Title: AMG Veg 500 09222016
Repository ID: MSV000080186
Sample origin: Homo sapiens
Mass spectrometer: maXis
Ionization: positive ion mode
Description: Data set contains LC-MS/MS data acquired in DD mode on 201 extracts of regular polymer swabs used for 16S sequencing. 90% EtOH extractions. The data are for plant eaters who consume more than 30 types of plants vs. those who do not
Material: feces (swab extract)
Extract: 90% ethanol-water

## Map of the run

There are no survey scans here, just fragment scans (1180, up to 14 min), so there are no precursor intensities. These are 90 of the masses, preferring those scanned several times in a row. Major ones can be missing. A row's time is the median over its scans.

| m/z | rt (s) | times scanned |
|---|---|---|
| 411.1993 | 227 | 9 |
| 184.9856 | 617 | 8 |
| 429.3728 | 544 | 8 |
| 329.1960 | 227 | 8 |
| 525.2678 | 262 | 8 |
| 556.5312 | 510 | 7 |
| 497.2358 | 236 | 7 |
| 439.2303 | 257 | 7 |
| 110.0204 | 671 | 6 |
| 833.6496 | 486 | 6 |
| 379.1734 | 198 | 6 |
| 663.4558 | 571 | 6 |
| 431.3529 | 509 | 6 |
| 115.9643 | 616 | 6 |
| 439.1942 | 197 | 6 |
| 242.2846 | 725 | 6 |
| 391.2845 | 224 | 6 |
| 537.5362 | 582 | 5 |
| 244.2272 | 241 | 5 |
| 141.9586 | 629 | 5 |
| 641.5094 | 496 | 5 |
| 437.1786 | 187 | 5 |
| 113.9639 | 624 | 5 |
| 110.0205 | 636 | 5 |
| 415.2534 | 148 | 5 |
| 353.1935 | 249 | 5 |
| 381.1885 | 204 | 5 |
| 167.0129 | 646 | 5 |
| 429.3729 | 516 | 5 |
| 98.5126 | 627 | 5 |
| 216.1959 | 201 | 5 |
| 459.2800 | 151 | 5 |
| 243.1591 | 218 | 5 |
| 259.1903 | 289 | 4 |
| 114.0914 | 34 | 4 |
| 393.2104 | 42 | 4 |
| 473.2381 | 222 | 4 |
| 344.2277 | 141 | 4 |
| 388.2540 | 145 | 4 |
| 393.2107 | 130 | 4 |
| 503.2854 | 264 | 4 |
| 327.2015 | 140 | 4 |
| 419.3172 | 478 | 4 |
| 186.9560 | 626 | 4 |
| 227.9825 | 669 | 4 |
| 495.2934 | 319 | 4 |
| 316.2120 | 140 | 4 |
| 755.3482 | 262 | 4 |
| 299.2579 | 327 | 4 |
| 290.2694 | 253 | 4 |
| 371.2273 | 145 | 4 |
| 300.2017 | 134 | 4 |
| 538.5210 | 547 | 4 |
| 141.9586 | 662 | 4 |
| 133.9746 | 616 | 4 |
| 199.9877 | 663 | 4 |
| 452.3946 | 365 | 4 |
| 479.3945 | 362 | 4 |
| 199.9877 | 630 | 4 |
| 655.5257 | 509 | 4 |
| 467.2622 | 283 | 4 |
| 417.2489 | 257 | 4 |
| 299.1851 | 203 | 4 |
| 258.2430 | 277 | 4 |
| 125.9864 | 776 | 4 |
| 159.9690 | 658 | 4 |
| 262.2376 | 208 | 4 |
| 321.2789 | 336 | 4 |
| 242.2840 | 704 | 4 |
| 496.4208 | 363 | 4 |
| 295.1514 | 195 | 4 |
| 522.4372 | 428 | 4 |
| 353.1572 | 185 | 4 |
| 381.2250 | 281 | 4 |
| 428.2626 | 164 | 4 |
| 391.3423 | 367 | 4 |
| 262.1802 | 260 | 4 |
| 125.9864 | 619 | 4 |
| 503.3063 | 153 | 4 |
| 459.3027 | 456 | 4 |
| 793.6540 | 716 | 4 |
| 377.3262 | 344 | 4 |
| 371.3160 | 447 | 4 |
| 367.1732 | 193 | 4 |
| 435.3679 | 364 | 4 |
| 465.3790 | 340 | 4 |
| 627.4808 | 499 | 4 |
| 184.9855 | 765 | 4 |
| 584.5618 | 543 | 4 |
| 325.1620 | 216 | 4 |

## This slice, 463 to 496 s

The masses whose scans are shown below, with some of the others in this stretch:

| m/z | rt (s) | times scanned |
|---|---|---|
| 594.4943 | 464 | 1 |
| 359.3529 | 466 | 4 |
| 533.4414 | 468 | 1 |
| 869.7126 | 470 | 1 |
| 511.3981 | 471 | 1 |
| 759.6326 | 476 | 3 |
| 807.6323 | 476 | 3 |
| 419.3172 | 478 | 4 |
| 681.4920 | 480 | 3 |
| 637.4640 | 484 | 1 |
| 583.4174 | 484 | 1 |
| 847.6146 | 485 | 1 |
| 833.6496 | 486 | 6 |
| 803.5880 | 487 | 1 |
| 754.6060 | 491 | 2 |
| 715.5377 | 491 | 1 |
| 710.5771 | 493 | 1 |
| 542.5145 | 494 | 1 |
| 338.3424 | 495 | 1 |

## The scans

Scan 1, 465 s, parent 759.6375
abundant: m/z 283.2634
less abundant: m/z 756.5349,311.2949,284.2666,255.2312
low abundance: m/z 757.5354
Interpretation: Formula candidates: C43H88N2O6P+, score 0.15.

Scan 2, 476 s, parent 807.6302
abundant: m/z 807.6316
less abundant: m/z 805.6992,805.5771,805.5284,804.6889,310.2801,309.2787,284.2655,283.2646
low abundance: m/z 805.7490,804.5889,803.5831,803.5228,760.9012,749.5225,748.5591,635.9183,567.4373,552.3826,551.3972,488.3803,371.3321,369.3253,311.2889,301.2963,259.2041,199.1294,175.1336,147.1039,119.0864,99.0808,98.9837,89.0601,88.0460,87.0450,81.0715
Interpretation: Low-mass fragments fit 119.0864 C9H11+, 99.0808 C6H11O+, 89.0601 C4H9O2+, 87.0450 C4H7O2+.

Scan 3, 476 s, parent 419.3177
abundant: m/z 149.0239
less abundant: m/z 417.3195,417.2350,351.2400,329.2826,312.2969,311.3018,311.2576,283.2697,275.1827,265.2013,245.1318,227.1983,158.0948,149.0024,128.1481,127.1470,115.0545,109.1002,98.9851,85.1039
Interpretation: C26H43O4+; most likely C26H42O4 as [M+H]+. No structure assigned. Class: Benzene and substituted derivatives. This scan alone may not settle the call.
Fragment ions:
  115.0545 C9H7+
  149.0239 C8H5O3+
  311.2576 C19H35O3+
  329.2826 C23H37O+ (C3H6O3 lost)
Ranked candidates for C26H42O4 [M+H]+:
  Diisononyl phthalate, CC(C)CCCCCCOC(=O)c1ccccc1C(=O)OCCCCCCC(C)C: 0.27
  other: 0.73

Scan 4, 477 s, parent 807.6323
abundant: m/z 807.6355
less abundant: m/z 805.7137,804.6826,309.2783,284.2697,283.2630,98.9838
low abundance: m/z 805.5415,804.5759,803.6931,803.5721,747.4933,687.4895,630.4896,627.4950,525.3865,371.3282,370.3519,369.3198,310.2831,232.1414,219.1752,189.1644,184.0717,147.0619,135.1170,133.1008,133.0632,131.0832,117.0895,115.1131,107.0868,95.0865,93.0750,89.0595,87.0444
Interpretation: Low-mass fragments fit 135.1170 C10H15+, 133.1008 C10H13+, 95.0865 C7H11+, 89.0595 C4H9O2+, 87.0444 C4H7O2+. Often a marker: 89.0595 (polyethylene glycol unit); isomers are possible.

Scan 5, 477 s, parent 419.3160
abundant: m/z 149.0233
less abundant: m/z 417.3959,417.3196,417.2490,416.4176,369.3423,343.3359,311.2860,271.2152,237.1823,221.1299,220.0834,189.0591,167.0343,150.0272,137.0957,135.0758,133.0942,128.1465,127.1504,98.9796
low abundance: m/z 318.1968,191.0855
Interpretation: C26H43O4+; most likely C26H42O4 as [M+H]+. No structure assigned.
Fragment ions:
  137.0957 C9H13O+
  149.0233 C8H5O3+
  167.0343 C8H7O4+
  191.0855 C15H11+

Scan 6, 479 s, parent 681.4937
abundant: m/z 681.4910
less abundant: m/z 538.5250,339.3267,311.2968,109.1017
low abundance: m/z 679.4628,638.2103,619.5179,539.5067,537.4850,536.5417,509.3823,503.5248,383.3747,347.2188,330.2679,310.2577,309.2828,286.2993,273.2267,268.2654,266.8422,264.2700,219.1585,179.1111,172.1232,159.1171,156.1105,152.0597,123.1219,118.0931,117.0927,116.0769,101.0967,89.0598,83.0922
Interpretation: Low-mass fragments fit 159.1171 C12H15+, 109.1017 C8H13+, 101.0967 C6H13O+, 89.0598 C4H9O2+. Often a marker: 89.0598 (polyethylene glycol unit); isomers are possible.

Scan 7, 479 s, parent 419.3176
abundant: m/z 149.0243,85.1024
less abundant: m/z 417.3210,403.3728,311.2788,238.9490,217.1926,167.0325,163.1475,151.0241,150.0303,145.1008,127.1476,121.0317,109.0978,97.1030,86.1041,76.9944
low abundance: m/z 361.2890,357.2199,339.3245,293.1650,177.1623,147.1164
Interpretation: C26H43O4+; most likely C26H42O4 as [M+H]+. No structure assigned. Class: Benzene and substituted derivatives. This scan alone may not settle the call.
Fragment ions:
  127.1476 C9H19+
  145.1008 C11H13+
  147.1164 C11H15+
  149.0243 C8H5O3+
  163.1475 C12H19+
Ranked candidates for C26H42O4 [M+H]+:
  Diisononyl phthalate, CC(C)CCCCCCOC(=O)c1ccccc1C(=O)OCCCCCCC(C)C: 0.27
  other: 0.73

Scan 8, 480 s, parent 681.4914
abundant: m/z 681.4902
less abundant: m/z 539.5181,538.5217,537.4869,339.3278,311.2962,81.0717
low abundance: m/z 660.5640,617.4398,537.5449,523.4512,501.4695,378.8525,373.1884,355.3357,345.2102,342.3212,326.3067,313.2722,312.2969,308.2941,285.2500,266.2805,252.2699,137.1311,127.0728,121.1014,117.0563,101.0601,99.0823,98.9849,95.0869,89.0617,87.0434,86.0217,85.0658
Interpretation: Low-mass fragments fit 121.1014 C9H13+, 101.0601 C5H9O2+, 87.0434 C4H7O2+, 85.0658 C5H9O+.

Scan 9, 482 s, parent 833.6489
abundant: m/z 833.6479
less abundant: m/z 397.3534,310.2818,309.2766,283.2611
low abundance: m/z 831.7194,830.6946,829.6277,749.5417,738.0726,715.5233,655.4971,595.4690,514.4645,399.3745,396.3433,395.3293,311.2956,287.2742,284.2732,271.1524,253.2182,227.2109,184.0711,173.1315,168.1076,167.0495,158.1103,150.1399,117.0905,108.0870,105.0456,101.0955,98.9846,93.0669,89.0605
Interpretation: Low-mass fragments fit 89.0605 C4H9O2+. Often a marker: 89.0605 (polyethylene glycol unit); isomers are possible.

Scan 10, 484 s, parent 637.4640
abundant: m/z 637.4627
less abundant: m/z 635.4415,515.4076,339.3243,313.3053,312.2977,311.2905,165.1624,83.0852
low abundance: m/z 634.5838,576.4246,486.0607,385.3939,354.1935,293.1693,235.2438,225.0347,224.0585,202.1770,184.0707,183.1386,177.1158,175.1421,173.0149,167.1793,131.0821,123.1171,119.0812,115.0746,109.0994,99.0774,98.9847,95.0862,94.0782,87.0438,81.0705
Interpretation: Low-mass fragments fit 167.1793 C12H23+, 123.1171 C9H15+, 119.0812 C4H11N2O2+, 95.0862 C7H11+, 87.0438 C4H7O2+, 83.0852 C6H11+, 81.0705 C6H9+.

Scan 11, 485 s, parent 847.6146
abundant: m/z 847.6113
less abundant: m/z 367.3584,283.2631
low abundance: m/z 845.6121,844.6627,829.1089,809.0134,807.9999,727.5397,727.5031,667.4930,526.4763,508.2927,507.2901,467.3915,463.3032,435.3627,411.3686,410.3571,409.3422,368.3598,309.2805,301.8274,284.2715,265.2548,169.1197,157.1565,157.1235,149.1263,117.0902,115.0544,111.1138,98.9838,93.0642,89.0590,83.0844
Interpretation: Low-mass fragments fit 115.0544 C9H7+, 89.0590 C4H9O2+. Often a marker: 89.0590 (polyethylene glycol unit); isomers are possible.

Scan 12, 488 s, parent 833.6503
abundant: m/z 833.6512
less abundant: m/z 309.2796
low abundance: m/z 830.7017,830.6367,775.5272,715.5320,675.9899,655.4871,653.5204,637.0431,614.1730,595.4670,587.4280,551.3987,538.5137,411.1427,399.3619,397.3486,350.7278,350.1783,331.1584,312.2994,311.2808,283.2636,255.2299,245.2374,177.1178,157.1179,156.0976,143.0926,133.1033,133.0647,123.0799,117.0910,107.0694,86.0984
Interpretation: Low-mass fragments fit 143.0926 C5H11N4O+, 107.0694 C4H11O3+.

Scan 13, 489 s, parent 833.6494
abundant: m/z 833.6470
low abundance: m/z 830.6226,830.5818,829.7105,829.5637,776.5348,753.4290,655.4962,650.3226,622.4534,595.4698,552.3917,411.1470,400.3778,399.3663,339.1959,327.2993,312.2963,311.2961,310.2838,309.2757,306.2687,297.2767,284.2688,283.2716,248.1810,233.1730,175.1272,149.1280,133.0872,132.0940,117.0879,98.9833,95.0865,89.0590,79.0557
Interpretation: Ion formula probably C47H91N2NaO6P+. This spectrum alone may not be enough to confirm it.

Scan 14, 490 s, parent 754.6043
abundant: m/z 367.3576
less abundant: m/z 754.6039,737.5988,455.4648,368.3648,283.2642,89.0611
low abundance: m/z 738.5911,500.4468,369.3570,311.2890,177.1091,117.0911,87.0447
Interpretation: C40H84NO11+; most likely C40H80O11 as [M+NH4]+. No structure assigned.
Fragment ions:
  87.0447 C4H7O2+
  117.0911 C6H13O2+
  283.2642 C18H35O2+
  367.3576 C24H47O2+
  754.6039 C40H84NO11+ precursor
Ranked candidates for C40H80O11 [M+NH4]+:
  CCCCCCCCCCCCCCCCCCCCCC(=O)OCCOCCOCCOCCOCCOCCOCCOCCOCCO (in silico): 0.20
  other: 0.80

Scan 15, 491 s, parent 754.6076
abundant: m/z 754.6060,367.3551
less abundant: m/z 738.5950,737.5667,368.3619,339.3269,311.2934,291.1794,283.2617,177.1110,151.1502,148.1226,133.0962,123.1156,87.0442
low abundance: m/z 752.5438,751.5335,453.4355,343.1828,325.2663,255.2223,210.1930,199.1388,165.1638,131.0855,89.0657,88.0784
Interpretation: The ion is C40H84NO11+. This scan alone may not settle the call.

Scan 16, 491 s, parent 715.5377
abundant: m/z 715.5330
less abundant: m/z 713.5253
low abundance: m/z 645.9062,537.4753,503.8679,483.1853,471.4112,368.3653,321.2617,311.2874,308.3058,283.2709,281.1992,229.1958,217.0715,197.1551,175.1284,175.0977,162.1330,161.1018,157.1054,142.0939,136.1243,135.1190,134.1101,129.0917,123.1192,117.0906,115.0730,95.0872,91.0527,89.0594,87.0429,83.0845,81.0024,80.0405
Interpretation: Low-mass fragments fit 129.0917 C7H13O2+, 89.0594 C4H9O2+.

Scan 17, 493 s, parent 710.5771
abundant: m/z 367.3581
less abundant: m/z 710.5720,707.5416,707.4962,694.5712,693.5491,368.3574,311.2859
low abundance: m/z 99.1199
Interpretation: Ion formula probably C38H80NO10+.
Fragment ions:
  367.3581 C24H47O2+
  693.5491 C38H77O10+ (NH3 lost)
  710.5720 C38H80NO10+ precursor

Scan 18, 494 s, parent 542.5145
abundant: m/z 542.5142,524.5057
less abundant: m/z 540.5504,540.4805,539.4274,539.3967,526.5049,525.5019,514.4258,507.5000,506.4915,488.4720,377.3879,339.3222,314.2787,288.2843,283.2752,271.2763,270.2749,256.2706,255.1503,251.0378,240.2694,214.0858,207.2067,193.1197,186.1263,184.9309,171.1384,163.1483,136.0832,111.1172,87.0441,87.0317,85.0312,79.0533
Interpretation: The ion is C33H68NO4+.
Fragment ions:
  79.0533 C6H7+
  87.0441 C4H7O2+
  111.1172 C8H15+
  163.1483 C12H19+
  171.1384 C10H19O2+
  240.2694 C16H34N+
  506.4915 C33H64NO2+ (2 H2O lost)
  524.5057 C33H66NO3+ (H2O lost)
  542.5142 C33H68NO4+ precursor

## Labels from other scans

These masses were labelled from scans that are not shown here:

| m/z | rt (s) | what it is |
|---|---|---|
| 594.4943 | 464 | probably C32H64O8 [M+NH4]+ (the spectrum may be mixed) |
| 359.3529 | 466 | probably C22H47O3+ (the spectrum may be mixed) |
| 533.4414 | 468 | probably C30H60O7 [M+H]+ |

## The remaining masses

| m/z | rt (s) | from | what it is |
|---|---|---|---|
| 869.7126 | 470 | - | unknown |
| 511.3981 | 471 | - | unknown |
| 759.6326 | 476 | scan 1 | unknown |
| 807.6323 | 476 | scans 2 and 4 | unknown |
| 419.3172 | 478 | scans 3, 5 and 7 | probably C26H42O4 [M+H]+ |
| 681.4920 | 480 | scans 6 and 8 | unknown |
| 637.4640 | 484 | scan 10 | unknown |
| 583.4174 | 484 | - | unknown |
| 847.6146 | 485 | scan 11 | unknown |
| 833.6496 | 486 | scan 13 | tentatively C47H91N2NaO6P+ |
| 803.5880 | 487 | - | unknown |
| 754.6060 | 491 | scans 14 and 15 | probably C40H80O11 [M+NH4]+ |
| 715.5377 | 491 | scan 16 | unknown |
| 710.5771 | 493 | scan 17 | tentatively C38H80NO10+ |
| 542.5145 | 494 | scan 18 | C33H68NO4+ |
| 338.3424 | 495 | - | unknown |